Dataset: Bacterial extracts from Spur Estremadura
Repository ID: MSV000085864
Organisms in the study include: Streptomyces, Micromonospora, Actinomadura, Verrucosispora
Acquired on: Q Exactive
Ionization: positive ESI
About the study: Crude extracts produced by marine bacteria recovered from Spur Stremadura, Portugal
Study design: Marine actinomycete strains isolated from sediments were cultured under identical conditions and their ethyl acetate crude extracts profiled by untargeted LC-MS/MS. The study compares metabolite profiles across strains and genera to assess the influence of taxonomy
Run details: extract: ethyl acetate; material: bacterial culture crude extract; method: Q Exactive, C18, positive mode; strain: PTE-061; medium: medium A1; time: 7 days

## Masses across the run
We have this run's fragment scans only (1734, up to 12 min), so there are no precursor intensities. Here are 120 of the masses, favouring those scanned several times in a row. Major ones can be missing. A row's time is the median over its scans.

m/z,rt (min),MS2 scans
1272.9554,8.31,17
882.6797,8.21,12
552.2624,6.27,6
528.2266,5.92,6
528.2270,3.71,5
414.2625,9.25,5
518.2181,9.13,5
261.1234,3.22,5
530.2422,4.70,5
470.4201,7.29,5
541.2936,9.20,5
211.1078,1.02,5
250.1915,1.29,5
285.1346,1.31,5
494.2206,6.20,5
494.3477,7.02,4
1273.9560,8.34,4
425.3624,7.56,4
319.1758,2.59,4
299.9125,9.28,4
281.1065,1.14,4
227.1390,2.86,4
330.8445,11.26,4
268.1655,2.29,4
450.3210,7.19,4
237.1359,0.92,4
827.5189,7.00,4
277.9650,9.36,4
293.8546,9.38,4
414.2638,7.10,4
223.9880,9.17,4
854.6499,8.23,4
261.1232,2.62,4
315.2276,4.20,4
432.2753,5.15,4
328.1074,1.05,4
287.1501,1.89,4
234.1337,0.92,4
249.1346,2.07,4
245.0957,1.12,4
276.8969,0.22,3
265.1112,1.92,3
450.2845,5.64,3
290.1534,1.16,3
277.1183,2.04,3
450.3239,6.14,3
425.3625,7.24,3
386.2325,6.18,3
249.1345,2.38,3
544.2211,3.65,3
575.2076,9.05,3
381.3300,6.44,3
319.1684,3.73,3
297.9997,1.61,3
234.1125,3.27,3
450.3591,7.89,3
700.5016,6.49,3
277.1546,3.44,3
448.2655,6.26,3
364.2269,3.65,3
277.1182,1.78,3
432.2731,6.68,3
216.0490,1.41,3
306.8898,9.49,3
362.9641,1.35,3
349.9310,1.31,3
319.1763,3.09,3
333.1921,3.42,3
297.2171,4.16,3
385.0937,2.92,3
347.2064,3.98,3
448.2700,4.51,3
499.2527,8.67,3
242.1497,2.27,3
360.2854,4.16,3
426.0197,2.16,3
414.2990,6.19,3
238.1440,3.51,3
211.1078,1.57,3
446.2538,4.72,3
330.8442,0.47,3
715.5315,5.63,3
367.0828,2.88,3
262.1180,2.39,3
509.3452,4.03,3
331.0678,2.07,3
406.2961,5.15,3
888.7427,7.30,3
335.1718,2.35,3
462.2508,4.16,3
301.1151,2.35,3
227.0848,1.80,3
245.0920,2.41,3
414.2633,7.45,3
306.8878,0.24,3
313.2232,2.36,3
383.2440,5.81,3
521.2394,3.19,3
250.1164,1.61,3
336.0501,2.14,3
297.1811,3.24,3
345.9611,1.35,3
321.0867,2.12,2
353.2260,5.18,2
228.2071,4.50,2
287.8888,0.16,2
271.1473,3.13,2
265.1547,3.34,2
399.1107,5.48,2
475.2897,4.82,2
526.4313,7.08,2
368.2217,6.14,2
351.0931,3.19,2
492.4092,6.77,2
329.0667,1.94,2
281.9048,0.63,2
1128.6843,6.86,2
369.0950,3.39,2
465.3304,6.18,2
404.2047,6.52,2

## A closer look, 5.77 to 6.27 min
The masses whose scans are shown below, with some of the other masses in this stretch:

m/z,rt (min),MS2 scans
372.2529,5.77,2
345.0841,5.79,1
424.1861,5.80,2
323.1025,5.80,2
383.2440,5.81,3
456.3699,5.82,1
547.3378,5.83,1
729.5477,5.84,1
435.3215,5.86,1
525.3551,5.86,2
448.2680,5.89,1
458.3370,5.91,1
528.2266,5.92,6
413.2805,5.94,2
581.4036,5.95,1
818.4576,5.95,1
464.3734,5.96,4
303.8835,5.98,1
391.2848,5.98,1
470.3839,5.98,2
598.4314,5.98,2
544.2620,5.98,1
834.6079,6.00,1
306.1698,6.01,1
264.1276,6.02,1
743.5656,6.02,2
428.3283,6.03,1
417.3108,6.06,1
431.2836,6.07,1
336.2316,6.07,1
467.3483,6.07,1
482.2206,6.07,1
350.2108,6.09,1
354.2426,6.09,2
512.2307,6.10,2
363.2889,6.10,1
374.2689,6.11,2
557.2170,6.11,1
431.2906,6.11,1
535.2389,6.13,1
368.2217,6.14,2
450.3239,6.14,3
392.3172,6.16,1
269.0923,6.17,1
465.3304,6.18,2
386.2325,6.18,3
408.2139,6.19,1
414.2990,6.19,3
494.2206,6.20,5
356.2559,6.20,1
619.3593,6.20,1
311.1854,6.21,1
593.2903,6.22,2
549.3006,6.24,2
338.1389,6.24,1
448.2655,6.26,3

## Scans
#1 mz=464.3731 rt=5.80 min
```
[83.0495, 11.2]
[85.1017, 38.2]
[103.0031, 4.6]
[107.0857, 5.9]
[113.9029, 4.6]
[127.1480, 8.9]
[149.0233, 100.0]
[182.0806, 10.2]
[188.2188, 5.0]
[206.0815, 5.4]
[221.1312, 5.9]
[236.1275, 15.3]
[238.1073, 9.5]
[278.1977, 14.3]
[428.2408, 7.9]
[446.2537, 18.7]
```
Ion formula C28H50NO4+; adduct and structure open. Class: Benzene and substituted derivatives.
Assigned peaks: 238.1073 C12H16NO4+ | 236.1275 C13H18NO3+ | 206.0815 C11H12NO3+ | 182.0806 C9H12NO3+ | 149.0233 C8H5O3+ | 127.1480 C9H19+ | 107.0857 C8H11+ | 103.0031 C3H3O4+ | 85.1017 C6H13+ | 83.0495 C5H7O+
Ranked candidates for C28H46O4 [M+NH4]+: Didecyl phthalate, CCCCCCCCCCOC(=O)c1ccccc1C(=O)OCCCCCCCCCC 0.29 | none of these 0.71

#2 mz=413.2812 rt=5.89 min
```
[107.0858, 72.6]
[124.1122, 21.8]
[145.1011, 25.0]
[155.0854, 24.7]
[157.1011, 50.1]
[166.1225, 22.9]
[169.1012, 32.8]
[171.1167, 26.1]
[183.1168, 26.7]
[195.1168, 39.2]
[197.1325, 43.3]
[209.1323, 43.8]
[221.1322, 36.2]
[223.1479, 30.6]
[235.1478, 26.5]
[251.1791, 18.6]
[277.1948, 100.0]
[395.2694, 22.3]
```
Best ion formula, uncertain: C25H37N2O3+.
Assigned peaks: 395.2694 C25H35N2O2+ (loss of H2O) | 277.1948 C21H25+ (loss of C4H12N2O3) | 251.1791 C19H23+ (loss of C6H14N2O3) | 235.1478 C18H19+ (loss of C7H18N2O3) | 223.1479 C17H19+ (loss of C8H18N2O3) | 221.1322 C17H17+ (loss of C8H20N2O3) | 209.1323 C16H17+ | 197.1325 C15H17+ | 195.1168 C15H15+ | 183.1168 C14H15+ | 171.1167 C13H15+ | 169.1012 C13H13+ | 166.1225 C10H16NO+ | 157.1011 C12H13+ | 155.0854 C12H11+ | 145.1011 C11H13+ | 124.1122 C8H14N+ | 107.0858 C8H11+

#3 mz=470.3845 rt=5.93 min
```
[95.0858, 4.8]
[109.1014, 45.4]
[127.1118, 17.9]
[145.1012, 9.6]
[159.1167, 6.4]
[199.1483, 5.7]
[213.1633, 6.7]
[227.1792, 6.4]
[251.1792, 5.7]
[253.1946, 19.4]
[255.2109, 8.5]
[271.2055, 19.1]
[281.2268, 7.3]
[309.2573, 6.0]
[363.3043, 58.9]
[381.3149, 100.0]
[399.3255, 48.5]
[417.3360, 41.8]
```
C27H52NO5+; most likely C27H48O5 as [M+NH4]+. No structure assigned. Class: Steroids and steroid derivatives.
Assigned peaks: 417.3360 C27H45O3+ (loss of 2 H2O + NH3) | 399.3255 C27H43O2+ | 381.3149 C27H41O+ | 255.2109 C19H27+ | 253.1946 C19H25+ | 251.1792 C19H23+ | 227.1792 C17H23+ | 213.1633 C16H21+ | 199.1483 C15H19+ | 159.1167 C12H15+ | 145.1012 C11H13+ | 127.1118 C8H15O+ | 109.1014 C8H13+ | 95.0858 C7H11+
Ranked candidates for C27H48O5 [M+NH4]+: 5beta-Bufol, CC(CCCC(C)(O)CO)C1CCC2C3C(O)CC4CC(O)CCC4(C)C3CC(O)C12C 0.14 | 5b-Cholestane-3a,7a,12a,24,25-pentol, CC(CCC(O)C(C)(C)O)C1CCC2C3C(O)CC4CC(O)CCC4(C)C3CC(O)C12C 0.08 | 5b-Cholestane-3a,7a,12a,23R,25-pentol, CC(CC(O)CC(C)(C)O)C1CCC2C3C(O)CC4CC(O)CCC4(C)C3CC(O)C12C 0.05 | 5beta-cholestane-3alpha,7alpha,12alpha,24,26-pentol, CC(CO)C(O)CCC(C)C1CCC2C3C(O)CC4CC(O)CCC4(C)C3CC(O)C12C 0.04 | none of these 0.69

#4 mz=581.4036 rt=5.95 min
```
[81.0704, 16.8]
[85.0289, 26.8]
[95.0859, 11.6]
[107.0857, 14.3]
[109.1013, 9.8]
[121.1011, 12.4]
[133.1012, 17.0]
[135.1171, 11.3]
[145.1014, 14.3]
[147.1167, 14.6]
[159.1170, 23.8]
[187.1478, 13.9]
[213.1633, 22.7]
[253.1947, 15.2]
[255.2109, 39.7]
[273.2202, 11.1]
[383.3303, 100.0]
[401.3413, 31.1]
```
Ion formula C33H57O8+; adduct and structure open. Class: Steroids and steroid derivatives.
Assigned peaks: 401.3413 C27H45O2+ (loss of C6H12O6) | 383.3303 C27H43O+ (loss of C6H14O7) | 255.2109 C19H27+ | 253.1947 C19H25+ | 213.1633 C16H21+ | 187.1478 C14H19+ | 159.1170 C12H15+ | 147.1167 C11H15+ | 145.1014 C11H13+ | 135.1171 C10H15+ | 133.1012 C10H13+ | 121.1011 C9H13+ | 109.1013 C8H13+ | 107.0857 C8H11+ | 95.0859 C7H11+ | 85.0289 C4H5O2+ | 81.0704 C6H9+

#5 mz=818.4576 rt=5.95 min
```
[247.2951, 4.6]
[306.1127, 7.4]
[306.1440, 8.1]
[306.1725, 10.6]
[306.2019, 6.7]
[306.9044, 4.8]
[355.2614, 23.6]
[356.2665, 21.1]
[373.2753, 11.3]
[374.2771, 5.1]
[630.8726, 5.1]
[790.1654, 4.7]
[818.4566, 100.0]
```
Best ion formula, uncertain: C44H65N3NaO10+. Another ion of the same compound would help confirm this.
Assigned peaks: 818.4566 precursor | 373.2753 C24H37O3+ | 356.2665 C20H35N3NaO+ | 355.2614 C22H36NaO2+ | 306.2019 C13H28N3O5+ | 306.1725 C20H22N2O+• | 306.1127 C19H16NO3+

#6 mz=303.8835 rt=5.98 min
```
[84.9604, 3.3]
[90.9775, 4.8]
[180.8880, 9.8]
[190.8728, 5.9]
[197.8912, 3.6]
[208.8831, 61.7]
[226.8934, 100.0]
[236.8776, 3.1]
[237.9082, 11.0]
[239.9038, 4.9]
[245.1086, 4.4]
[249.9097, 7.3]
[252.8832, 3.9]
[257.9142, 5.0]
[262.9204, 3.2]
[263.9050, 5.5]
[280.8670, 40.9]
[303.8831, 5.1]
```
Reads as inorganic or metal-containing ion.

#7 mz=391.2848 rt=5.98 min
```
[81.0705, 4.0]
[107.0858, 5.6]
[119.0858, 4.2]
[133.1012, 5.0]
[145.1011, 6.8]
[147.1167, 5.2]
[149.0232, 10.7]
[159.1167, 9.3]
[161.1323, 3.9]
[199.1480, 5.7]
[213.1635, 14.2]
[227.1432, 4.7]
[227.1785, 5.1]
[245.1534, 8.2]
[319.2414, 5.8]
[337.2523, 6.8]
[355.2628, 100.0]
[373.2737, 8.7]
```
Neutral formula C24H40O5 ([M+H-H2O]+); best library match cholic acid, SMILES CC(CCC(=O)O)C1CCC2C3C(O)CC4CC(O)CCC4(C)C3CC(O)C12C. Alternative with the same formula: 1,3,12-Trihydroxycholan-24-oic acid (CC(CCC(=O)O)C1CCC2C3CCC4CC(O)CC(O)C4(C)C3CC(O)C12C). Compound class: Steroids and steroid derivatives.
Assigned peaks: 373.2737 C24H37O3+ (loss of H2O) | 355.2628 C24H35O2+ (loss of 2 H2O) | 337.2523 C24H33O+ (loss of 3 H2O) | 319.2414 C24H31+ | 245.1534 C16H21O2+ (loss of C8H18O2) | 213.1635 C16H21+ (loss of C8H18O4) | 199.1480 C15H19+ (loss of C9H20O4) | 161.1323 C12H17+ | 159.1167 C12H15+ | 149.0232 C8H5O3+ | 147.1167 C11H15+ | 145.1011 C11H13+ | 133.1012 C10H13+ | 119.0858 C9H11+ | 107.0858 C8H11+ | 81.0705 C6H9+

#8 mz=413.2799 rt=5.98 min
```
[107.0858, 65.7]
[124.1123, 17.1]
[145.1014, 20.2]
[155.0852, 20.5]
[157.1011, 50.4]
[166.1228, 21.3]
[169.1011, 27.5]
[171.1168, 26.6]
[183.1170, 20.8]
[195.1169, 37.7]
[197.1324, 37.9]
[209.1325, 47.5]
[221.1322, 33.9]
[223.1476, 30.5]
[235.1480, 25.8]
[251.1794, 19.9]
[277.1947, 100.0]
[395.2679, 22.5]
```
Best ion formula, uncertain: C25H37N2O3+.
Assigned peaks: 395.2679 C25H35N2O2+ (loss of H2O) | 277.1947 C21H25+ (loss of C4H12N2O3) | 251.1794 C19H23+ (loss of C6H14N2O3) | 235.1480 C18H19+ (loss of C7H18N2O3) | 223.1476 C17H19+ (loss of C8H18N2O3) | 221.1322 C17H17+ (loss of C8H20N2O3) | 209.1325 C16H17+ | 197.1324 C15H17+ | 195.1169 C15H15+ | 183.1170 C14H15+ | 171.1168 C13H15+ | 169.1011 C13H13+ | 166.1228 C10H16NO+ | 157.1011 C12H13+ | 155.0852 C12H11+ | 145.1014 C11H13+ | 124.1123 C8H14N+ | 107.0858 C8H11+

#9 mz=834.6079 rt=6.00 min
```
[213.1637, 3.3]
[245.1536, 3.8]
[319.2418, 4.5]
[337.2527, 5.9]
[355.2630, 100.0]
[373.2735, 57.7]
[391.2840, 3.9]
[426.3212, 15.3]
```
Elutes with scan 7, and together they fit one molecule, C24H40O5, as [M+H-H2O]+ there and [2M+NH4]+ here. That would make the ion C48H84NO10+.
Assigned peaks: 426.3212 C24H44NO5+ | 373.2735 C24H37O3+ | 355.2630 C24H35O2+ | 337.2527 C24H33O+ | 319.2418 C24H31+

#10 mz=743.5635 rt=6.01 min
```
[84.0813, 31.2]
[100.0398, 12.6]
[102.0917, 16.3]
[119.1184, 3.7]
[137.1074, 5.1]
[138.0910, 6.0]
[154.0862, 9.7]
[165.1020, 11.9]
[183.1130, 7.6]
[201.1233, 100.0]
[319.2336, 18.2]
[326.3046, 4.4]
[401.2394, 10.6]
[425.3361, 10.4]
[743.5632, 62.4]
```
C38H75N6O8+; most likely C38H74N6O8 as [M+H]+. No structure assigned. Class: Fatty Acyls.
Assigned peaks: 743.5632 precursor | 401.2394 C18H33N4O6+ | 326.3046 C20H40NO2+ | 319.2336 C14H31N4O4+ | 201.1233 C9H17N2O3+ | 183.1130 C9H15N2O2+ | 165.1020 C9H13N2O+ | 154.0862 C8H12NO2+ | 138.0910 C8H12NO+ | 137.1074 C8H13N2+ | 102.0917 C5H12NO+ | 100.0398 C4H6NO2+ | 84.0813 C5H10N+

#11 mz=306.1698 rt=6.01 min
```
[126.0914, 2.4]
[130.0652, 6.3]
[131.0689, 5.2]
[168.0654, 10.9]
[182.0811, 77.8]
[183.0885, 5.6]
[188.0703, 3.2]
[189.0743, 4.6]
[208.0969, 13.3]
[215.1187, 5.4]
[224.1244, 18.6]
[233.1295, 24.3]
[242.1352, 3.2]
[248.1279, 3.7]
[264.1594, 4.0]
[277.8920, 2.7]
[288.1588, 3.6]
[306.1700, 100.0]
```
C17H24NO4+; most likely C17H23NO4 as [M+H]+. No structure assigned.
Assigned peaks: 306.1700 precursor | 288.1588 C17H22NO3+ (loss of H2O) | 264.1594 C15H22NO3+ (loss of C2H2O) | 248.1279 C14H18NO3+ (loss of C3H6O) | 208.0969 C11H14NO3+ (loss of C6H10O) | 188.0703 C11H10NO2+ (loss of C6H14O2) | 182.0811 C9H12NO3+ (loss of C8H12O) | 168.0654 C8H10NO3+ (loss of C9H14O) | 130.0652 C9H8N+ (loss of C8H16O4)

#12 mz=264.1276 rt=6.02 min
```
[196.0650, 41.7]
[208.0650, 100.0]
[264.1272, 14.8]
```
C12H18N5S+; most likely C12H17N5S as [M+H]+. No structure assigned. Class: Imidazopyrimidines.
Assigned peaks: 264.1272 precursor | 208.0650 C8H10N5S+ (loss of C4H8) | 196.0650 C7H10N5S+ (loss of C5H8)
Ranked candidates for C12H17N5S [M+H]+: CSc1nc(NCC=C(C)C)c2ncn(C)c2n1 0.50 | CSc1nc(NCC=C(C)C)c2c(ncn2C)n1 0.09 | CSc1nc(NCC=C(C)C)c2n[nH]c(C)c2n1 0.03 | none of these 0.38

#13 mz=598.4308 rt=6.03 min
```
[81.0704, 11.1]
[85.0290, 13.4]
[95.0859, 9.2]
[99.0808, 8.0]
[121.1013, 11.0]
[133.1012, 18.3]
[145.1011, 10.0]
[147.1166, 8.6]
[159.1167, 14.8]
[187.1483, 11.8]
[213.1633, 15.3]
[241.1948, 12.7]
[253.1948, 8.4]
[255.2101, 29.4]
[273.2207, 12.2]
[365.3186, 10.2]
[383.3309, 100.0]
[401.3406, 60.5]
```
C33H60NO8+; most likely C33H56O8 as [M+NH4]+. No structure assigned. Class: Steroids and steroid derivatives.
Assigned peaks: 401.3406 C27H45O2+ (loss of C6H15NO6) | 273.2207 C19H29O+ | 255.2101 C19H27+ | 253.1948 C19H25+ | 241.1948 C18H25+ | 213.1633 C16H21+ | 187.1483 C14H19+ | 159.1167 C12H15+ | 147.1166 C11H15+ | 145.1011 C11H13+ | 133.1012 C10H13+ | 121.1013 C9H13+ | 99.0808 C6H11O+ | 95.0859 C7H11+ | 85.0290 C4H5O2+ | 81.0704 C6H9+

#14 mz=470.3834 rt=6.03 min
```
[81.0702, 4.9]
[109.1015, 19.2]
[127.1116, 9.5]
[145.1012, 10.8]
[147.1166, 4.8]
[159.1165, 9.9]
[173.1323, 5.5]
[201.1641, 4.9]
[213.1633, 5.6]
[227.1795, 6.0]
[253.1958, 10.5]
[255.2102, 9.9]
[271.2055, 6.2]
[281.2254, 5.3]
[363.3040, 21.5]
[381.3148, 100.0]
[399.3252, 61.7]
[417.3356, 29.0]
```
C27H52NO5+; most likely C27H48O5 as [M+NH4]+. No structure assigned. Class: Steroids and steroid derivatives.
Assigned peaks: 417.3356 C27H45O3+ (loss of 2 H2O + NH3) | 399.3252 C27H43O2+ | 381.3148 C27H41O+ | 255.2102 C19H27+ | 253.1958 C19H25+ | 227.1795 C17H23+ | 213.1633 C16H21+ | 201.1641 C15H21+ | 173.1323 C13H17+ | 159.1165 C12H15+ | 147.1166 C11H15+ | 145.1012 C11H13+ | 127.1116 C8H15O+ | 109.1015 C8H13+ | 81.0702 C6H9+
Ranked candidates for C27H48O5 [M+NH4]+: 5beta-Bufol, CC(CCCC(C)(O)CO)C1CCC2C3C(O)CC4CC(O)CCC4(C)C3CC(O)C12C 0.14 | 5b-Cholestane-3a,7a,12a,24,25-pentol, CC(CCC(O)C(C)(C)O)C1CCC2C3C(O)CC4CC(O)CCC4(C)C3CC(O)C12C 0.08 | 5b-Cholestane-3a,7a,12a,23R,25-pentol, CC(CC(O)CC(C)(C)O)C1CCC2C3C(O)CC4CC(O)CCC4(C)C3CC(O)C12C 0.05 | 5beta-cholestane-3alpha,7alpha,12alpha,24,26-pentol, CC(CO)C(O)CCC(C)C1CCC2C3C(O)CC4CC(O)CCC4(C)C3CC(O)C12C 0.04 | none of these 0.69

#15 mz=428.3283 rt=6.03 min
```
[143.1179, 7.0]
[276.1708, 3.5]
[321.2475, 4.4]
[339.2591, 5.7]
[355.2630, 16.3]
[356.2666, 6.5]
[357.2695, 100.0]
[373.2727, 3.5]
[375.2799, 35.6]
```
Small ions: 143.1179 C7H15N2O+. Tentative formulas, best first: C24H47NO3P+ 0.11. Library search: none.

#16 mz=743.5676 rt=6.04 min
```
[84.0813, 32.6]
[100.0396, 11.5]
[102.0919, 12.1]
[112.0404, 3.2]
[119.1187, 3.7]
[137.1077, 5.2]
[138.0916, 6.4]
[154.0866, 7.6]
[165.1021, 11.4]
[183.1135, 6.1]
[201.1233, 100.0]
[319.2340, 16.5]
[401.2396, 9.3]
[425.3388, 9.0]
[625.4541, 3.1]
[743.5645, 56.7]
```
C38H75N6O8+; most likely C38H74N6O8 as [M+H]+. No structure assigned. Class: Fatty Acyls.
Assigned peaks: 743.5645 precursor | 425.3388 C24H45N2O4+ | 401.2396 C18H33N4O6+ | 319.2340 C14H31N4O4+ | 201.1233 C9H17N2O3+ | 183.1135 C9H15N2O2+ | 165.1021 C9H13N2O+ | 154.0866 C8H12NO2+ | 138.0916 C8H12NO+ | 137.1077 C8H13N2+ | 102.0919 C5H12NO+ | 100.0396 C4H6NO2+ | 84.0813 C5H10N+

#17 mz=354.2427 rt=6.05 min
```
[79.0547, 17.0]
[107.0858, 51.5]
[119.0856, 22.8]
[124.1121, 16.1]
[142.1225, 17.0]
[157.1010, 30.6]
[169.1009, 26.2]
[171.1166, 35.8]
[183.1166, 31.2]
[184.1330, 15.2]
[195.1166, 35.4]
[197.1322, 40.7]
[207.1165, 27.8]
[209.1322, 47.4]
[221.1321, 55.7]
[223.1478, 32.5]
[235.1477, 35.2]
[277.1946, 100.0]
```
Ion formula C23H32NO2+; adduct and structure open.
Assigned peaks: 277.1946 C21H25+ (loss of C2H7NO2) | 235.1477 C18H19+ (loss of C5H13NO2) | 223.1478 C17H19+ (loss of C6H13NO2) | 221.1321 C17H17+ (loss of C6H15NO2) | 209.1322 C16H17+ (loss of C7H15NO2) | 207.1165 C16H15+ (loss of C7H17NO2) | 197.1322 C15H17+ (loss of C8H15NO2) | 195.1166 C15H15+ (loss of C8H17NO2) | 184.1330 C10H18NO2+ (loss of C13H14) | 183.1166 C14H15+ (loss of C9H17NO2) | 171.1166 C13H15+ (loss of C10H17NO2) | 169.1009 C13H13+ (loss of C10H19NO2) | 157.1010 C12H13+ (loss of C11H19NO2) | 142.1225 C8H16NO+ | 124.1121 C8H14N+ | 119.0856 C9H11+ | 107.0858 C8H11+ | 79.0547 C6H7+

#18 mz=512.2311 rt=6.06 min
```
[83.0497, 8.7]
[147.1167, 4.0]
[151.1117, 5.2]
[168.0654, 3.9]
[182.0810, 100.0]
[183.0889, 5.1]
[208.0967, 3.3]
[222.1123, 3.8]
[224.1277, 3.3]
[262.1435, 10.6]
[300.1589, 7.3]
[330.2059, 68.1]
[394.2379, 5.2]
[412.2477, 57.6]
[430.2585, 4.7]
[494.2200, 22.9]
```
Best ion formula, uncertain: C25H38NO8S+.
Assigned peaks: 494.2200 C25H36NO7S+ (loss of H2O) | 430.2585 C25H36NO5+ (loss of H2O3S) | 412.2477 C25H34NO4+ | 330.2059 C20H28NO3+ (loss of C5H10O5S) | 300.1589 C18H22NO3+ | 262.1435 C15H20NO3+ | 182.0810 C9H12NO3+ | 151.1117 C10H15O+ | 147.1167 C11H15+ | 83.0497 C5H7O+

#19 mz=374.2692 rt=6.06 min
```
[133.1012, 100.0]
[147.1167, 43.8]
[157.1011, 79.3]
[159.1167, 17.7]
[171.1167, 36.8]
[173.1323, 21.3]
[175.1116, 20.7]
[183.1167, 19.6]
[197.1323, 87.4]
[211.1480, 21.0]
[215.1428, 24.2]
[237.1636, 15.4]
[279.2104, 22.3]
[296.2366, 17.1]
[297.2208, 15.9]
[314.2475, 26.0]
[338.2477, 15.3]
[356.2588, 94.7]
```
Ion formula C23H36NO3+; adduct and structure open.
Assigned peaks: 356.2588 C23H34NO2+ (loss of H2O) | 338.2477 C23H32NO+ (loss of 2 H2O) | 314.2475 C21H32NO+ (loss of C2H4O2) | 297.2208 C21H29O+ (loss of C2H7NO2) | 296.2366 C21H30N+ (loss of C2H6O3) | 279.2104 C21H27+ | 215.1428 C15H19O+ (loss of C8H17NO2) | 211.1480 C16H19+ (loss of C7H17NO3) | 197.1323 C15H17+ (loss of C8H19NO3) | 183.1167 C14H15+ (loss of C9H21NO3) | 175.1116 C12H15O+ (loss of C11H21NO2) | 173.1323 C13H17+ | 171.1167 C13H15+ | 159.1167 C12H15+ | 157.1011 C12H13+ | 147.1167 C11H15+ | 133.1012 C10H13+

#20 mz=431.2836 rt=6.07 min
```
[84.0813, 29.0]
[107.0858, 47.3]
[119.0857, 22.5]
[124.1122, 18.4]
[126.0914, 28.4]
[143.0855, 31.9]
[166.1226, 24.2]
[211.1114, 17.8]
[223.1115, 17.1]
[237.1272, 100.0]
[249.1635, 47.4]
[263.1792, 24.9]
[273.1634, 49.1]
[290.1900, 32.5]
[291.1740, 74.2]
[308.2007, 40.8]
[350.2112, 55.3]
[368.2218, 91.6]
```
Small ions: 166.1226 C10H16NO+, 143.0855 C11H11+, 126.0914 C7H12NO+, 124.1122 C8H14N+, 119.0857 C9H11+, 107.0858 C8H11+, 84.0813 C5H10N+. No formula scored well. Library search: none.

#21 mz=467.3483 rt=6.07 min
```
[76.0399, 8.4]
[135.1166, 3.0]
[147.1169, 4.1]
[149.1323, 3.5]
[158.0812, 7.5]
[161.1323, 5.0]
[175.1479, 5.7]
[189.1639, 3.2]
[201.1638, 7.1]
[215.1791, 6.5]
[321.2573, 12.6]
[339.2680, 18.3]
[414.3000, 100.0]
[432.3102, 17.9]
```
[M+NH4]+ of C26H43NO5. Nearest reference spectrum Glycoursodeoxycholic acid, CC(CCC(=O)NCC(=O)O)C1CCC2C3C(O)CC4CC(O)CCC4(C)C3CCC12C; the fit is partial, so an isomer is as likely. Belongs to Lipids and lipid-like molecules / Steroids and steroid derivatives.
Assigned peaks: 432.3102 C26H42NO4+ (loss of H2O + NH3) | 414.3000 C26H40NO3+ (loss of 2 H2O + NH3) | 339.2680 C24H35O+ | 321.2573 C24H33+ | 215.1791 C16H23+ | 201.1638 C15H21+ | 189.1639 C14H21+ | 175.1479 C13H19+ | 161.1323 C12H17+ | 158.0812 C7H12NO3+ | 149.1323 C11H17+ | 147.1169 C11H15+ | 76.0399 C2H6NO2+

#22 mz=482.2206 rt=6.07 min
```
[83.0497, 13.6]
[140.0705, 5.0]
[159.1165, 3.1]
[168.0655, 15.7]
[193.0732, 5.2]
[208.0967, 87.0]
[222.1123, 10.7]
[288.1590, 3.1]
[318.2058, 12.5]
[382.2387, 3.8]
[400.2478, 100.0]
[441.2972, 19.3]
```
Tentative formulas, best first: C24H36NO7S+ 0.73. If C24H36NO7S+: assigned product ions: 400.2478 C24H34NO4+, 318.2058 C19H28NO3+, 222.1123 C12H16NO3+, 208.0967 C11H14NO3+, 168.0655 C8H10NO3+, 83.0497 C5H7O+. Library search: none.

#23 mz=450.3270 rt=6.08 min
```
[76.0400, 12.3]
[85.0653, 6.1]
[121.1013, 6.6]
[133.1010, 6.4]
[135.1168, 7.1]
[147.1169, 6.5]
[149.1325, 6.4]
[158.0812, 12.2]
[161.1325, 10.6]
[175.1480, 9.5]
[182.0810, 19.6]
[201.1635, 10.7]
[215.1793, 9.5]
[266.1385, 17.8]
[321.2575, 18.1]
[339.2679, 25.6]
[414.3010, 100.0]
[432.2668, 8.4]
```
Small ions: 161.1325 C12H17+, 158.0812 C7H12NO3+, 149.1325 C11H17+, 147.1169 C11H15+, 135.1168 C10H15+, 133.1010 C10H13+, 121.1013 C9H13+, 85.0653 C5H9O+, 76.0400 C2H6NO2+. No formula scored well. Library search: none.

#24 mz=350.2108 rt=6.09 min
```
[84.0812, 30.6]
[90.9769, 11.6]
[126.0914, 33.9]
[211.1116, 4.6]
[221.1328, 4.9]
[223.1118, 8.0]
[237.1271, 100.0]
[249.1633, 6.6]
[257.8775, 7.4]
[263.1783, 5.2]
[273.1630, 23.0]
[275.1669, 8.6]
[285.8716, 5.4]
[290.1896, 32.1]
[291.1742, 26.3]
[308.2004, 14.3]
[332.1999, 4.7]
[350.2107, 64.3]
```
Best ion formula, uncertain: C23H28NO2+.
Assigned peaks: 350.2107 precursor | 332.1999 C23H26NO+ (loss of H2O) | 308.2004 C21H26NO+ (loss of C2H2O) | 291.1742 C21H23O+ (loss of C2H5NO) | 290.1896 C21H24N+ (loss of C2H4O2) | 273.1630 C21H21+ (loss of C2H7NO2) | 249.1633 C19H21+ (loss of C4H7NO2) | 237.1271 C17H17O+ (loss of C6H11NO) | 223.1118 C16H15O+ (loss of C7H13NO) | 221.1328 C17H17+ (loss of C6H11NO2) | 211.1116 C15H15O+ (loss of C8H13NO) | 126.0914 C7H12NO+ | 84.0812 C5H10N+

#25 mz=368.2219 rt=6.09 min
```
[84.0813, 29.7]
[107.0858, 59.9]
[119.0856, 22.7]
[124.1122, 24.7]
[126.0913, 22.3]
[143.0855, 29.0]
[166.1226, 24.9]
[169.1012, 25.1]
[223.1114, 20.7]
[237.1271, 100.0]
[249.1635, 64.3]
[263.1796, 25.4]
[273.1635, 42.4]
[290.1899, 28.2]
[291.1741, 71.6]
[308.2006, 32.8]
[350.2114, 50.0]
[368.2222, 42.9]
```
Ion formula C23H30NO3+; adduct and structure open.
Assigned peaks: 368.2222 precursor | 350.2114 C23H28NO2+ (loss of H2O) | 308.2006 C21H26NO+ (loss of C2H4O2) | 291.1741 C21H23O+ (loss of C2H7NO2) | 290.1899 C21H24N+ (loss of C2H6O3) | 273.1635 C21H21+ | 263.1796 C20H23+ (loss of C3H7NO3) | 249.1635 C19H21+ (loss of C4H9NO3) | 237.1271 C17H17O+ (loss of C6H13NO2) | 223.1114 C16H15O+ (loss of C7H15NO2) | 169.1012 C13H13+ (loss of C10H17NO3) | 166.1226 C10H16NO+ | 143.0855 C11H11+ | 126.0913 C7H12NO+ | 124.1122 C8H14N+ | 119.0856 C9H11+ | 107.0858 C8H11+ | 84.0813 C5H10N+

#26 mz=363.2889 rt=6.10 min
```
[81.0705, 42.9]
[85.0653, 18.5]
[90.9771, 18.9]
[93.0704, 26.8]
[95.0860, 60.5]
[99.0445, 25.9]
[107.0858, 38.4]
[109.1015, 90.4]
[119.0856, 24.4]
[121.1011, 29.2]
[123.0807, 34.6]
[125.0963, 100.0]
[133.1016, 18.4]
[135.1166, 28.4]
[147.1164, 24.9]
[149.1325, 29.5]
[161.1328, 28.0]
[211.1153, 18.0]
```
Level 3: related to FA 20:3, with +C3H4O (+56.0262 Da). Ion C23H39O3+, neutral C23H38O3. The formula is firmer than the structure.
Assigned peaks: 161.1328 C12H17+ | 149.1325 C11H17+ | 147.1164 C11H15+ | 135.1166 C10H15+ | 133.1016 C10H13+ | 125.0963 C8H13O+ | 123.0807 C8H11O+ | 121.1011 C9H13+ | 119.0856 C9H11+ | 109.1015 C8H13+ | 107.0858 C8H11+ | 95.0860 C7H11+ | 93.0704 C7H9+ | 85.0653 C5H9O+ | 81.0705 C6H9+

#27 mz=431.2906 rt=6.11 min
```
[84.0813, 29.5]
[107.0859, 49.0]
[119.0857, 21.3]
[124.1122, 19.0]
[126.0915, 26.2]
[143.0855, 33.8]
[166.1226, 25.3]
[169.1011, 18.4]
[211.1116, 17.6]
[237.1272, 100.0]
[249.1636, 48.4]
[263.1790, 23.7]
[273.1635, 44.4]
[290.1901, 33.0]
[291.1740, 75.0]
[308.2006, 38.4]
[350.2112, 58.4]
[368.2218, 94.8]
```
Small ions: 169.1011 C13H13+, 166.1226 C10H16NO+, 143.0855 C11H11+, 126.0915 C7H12NO+, 124.1122 C8H14N+, 119.0857 C9H11+, 107.0859 C8H11+, 84.0813 C5H10N+. No formula scored well. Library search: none.

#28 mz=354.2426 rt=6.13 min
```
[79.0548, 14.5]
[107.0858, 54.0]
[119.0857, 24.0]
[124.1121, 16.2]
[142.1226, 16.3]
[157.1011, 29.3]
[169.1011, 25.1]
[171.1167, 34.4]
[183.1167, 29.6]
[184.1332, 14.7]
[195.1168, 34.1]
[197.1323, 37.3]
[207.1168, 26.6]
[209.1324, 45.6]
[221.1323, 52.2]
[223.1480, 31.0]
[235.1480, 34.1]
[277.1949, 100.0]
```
Ion formula C23H32NO2+; adduct and structure open.
Assigned peaks: 277.1949 C21H25+ (loss of C2H7NO2) | 235.1480 C18H19+ (loss of C5H13NO2) | 223.1480 C17H19+ (loss of C6H13NO2) | 221.1323 C17H17+ (loss of C6H15NO2) | 209.1324 C16H17+ (loss of C7H15NO2) | 207.1168 C16H15+ (loss of C7H17NO2) | 197.1323 C15H17+ (loss of C8H15NO2) | 195.1168 C15H15+ (loss of C8H17NO2) | 184.1332 C10H18NO2+ (loss of C13H14) | 183.1167 C14H15+ (loss of C9H17NO2) | 171.1167 C13H15+ (loss of C10H17NO2) | 169.1011 C13H13+ (loss of C10H19NO2) | 157.1011 C12H13+ (loss of C11H19NO2) | 142.1226 C8H16NO+ | 124.1121 C8H14N+ | 119.0857 C9H11+ | 107.0858 C8H11+ | 79.0548 C6H7+

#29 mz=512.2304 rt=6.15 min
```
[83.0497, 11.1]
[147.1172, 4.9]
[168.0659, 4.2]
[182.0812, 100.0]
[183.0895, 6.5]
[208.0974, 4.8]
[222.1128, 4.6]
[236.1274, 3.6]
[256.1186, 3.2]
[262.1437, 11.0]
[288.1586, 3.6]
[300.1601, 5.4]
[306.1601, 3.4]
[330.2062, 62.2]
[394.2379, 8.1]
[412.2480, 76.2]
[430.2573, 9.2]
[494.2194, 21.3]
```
Best ion formula, uncertain: C25H38NO8S+.
Assigned peaks: 494.2194 C25H36NO7S+ (loss of H2O) | 412.2480 C25H34NO4+ | 330.2062 C20H28NO3+ (loss of C5H10O5S) | 300.1601 C18H22NO3+ | 262.1437 C15H20NO3+ | 222.1128 C12H16NO3+ | 208.0974 C11H14NO3+ | 182.0812 C9H12NO3+ | 168.0659 C8H10NO3+ | 147.1172 C11H15+ | 83.0497 C5H7O+

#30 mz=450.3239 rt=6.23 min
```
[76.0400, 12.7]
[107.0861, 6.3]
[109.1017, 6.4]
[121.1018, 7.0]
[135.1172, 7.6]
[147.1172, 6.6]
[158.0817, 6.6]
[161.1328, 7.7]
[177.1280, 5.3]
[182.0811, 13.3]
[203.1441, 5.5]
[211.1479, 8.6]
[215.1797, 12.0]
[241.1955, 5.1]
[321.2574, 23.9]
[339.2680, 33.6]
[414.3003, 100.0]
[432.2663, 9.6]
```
Glycoursodeoxycholic acid, CC(CCC(=O)NCC(=O)O)C1CCC2C3C(O)CC4CC(O)CCC4(C)C3CCC12C or a close isomer (C26H43NO5, [M+H]+). Class: Steroids and steroid derivatives.
Assigned peaks: 414.3003 C26H40NO3+ (loss of 2 H2O) | 339.2680 C24H35O+ | 321.2574 C24H33+ | 241.1955 C18H25+ | 215.1797 C16H23+ | 211.1479 C16H19+ | 203.1441 C14H19O+ | 182.0811 C9H12NO3+ | 177.1280 C12H17O+ | 161.1328 C12H17+ | 158.0817 C7H12NO3+ | 147.1172 C11H15+ | 135.1172 C10H15+ | 121.1018 C9H13+ | 109.1017 C8H13+ | 107.0861 C8H11+ | 76.0400 C2H6NO2+

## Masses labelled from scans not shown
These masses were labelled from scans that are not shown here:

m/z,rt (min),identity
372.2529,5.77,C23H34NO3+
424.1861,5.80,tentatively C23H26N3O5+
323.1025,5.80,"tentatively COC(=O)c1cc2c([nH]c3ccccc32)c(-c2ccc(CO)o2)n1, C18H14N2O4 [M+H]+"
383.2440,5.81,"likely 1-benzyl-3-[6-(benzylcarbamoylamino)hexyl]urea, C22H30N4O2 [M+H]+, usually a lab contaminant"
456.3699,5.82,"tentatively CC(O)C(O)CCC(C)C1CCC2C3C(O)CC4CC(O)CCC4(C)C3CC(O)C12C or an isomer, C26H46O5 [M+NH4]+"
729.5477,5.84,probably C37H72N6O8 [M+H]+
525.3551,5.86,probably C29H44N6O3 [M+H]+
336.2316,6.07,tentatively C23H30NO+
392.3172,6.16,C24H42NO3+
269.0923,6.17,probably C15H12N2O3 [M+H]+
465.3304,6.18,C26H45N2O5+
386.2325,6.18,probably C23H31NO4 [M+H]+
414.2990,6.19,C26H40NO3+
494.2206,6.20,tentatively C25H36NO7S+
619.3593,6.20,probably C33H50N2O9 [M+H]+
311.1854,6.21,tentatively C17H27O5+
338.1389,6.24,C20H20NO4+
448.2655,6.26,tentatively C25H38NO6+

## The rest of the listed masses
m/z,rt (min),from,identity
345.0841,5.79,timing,probably [M+Na]+ of the molecule that gives 323.1025 (C18H14N2O4)
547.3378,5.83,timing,probably [M+Na]+ of the molecule that gives 525.3551 (C29H44N6O3)
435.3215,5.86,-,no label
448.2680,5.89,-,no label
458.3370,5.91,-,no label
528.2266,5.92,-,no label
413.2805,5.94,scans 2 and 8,tentatively C25H37N2O3+
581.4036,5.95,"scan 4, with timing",probably [M+H]+ of the molecule that gives 598.4314 (C33H56O8)
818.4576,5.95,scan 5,tentatively C44H65N3NaO10+
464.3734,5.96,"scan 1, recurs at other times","C28H50NO4+ (perhaps background, or a peak's tail)"
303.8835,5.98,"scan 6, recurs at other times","probably an inorganic or metal-containing ion (perhaps background, or a peak's tail)"
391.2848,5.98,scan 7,"putatively cholic acid or an isomer, C24H40O5 [M+H-H2O]+"
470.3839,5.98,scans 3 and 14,probably C27H48O5 [M+NH4]+
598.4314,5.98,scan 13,probably C33H56O8 [M+NH4]+
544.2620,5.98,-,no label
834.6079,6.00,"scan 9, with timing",probably [2M+NH4]+ of the molecule that gives 391.2848 (putatively cholic acid or an isomer)
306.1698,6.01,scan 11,probably C17H23NO4 [M+H]+
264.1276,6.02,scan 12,probably C12H17N5S [M+H]+
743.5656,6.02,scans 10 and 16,probably C38H74N6O8 [M+H]+
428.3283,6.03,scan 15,no label
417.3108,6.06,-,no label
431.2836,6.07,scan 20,no label
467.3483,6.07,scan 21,"tentatively Glycoursodeoxycholic acid or an isomer, C26H43NO5 [M+NH4]+"
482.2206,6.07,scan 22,no label
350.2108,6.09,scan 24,tentatively C23H28NO2+
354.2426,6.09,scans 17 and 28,C23H32NO2+
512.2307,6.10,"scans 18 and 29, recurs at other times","tentatively C25H38NO8S+ (perhaps background, or a peak's tail)"
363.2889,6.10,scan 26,C23H39O3+
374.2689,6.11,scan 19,C23H36NO3+
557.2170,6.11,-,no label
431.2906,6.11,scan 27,no label
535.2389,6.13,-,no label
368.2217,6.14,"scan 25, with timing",probably [M+H-H2O]+ of the molecule that gives 386.2325 (C23H31NO4)
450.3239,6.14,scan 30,"Glycoursodeoxycholic acid or an isomer, C26H43NO5 [M+H]+"
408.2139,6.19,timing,probably [M+Na]+ of the molecule that gives 386.2325 (C23H31NO4)
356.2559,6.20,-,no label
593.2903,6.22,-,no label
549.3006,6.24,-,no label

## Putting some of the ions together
- At 5.80 min, 2 masses probably come from one molecule, tentatively COC(=O)c1cc2c([nH]c3ccccc32)c(-c2ccc(CO)o2)n1 (C18H14N2O4): 323.1025 [M+H]+ and 345.0841 [M+Na]+.
- At 5.86 min, 2 masses probably come from one molecule, C29H44N6O3: 525.3551 [M+H]+ and 547.3378 [M+Na]+.
- At 5.98 min, 2 masses probably come from one molecule, putatively cholic acid or an isomer (C24H40O5): 391.2848 [M+H-H2O]+ and 834.6079 [2M+NH4]+.
- At 5.98 min, 2 masses probably come from one molecule, C33H56O8: 598.4314 [M+NH4]+ and 581.4036 [M+H]+.
- At 6.18 min, 3 masses probably come from one molecule, C23H31NO4: 386.2325 [M+H]+, 408.2139 [M+Na]+ and 368.2217 [M+H-H2O]+.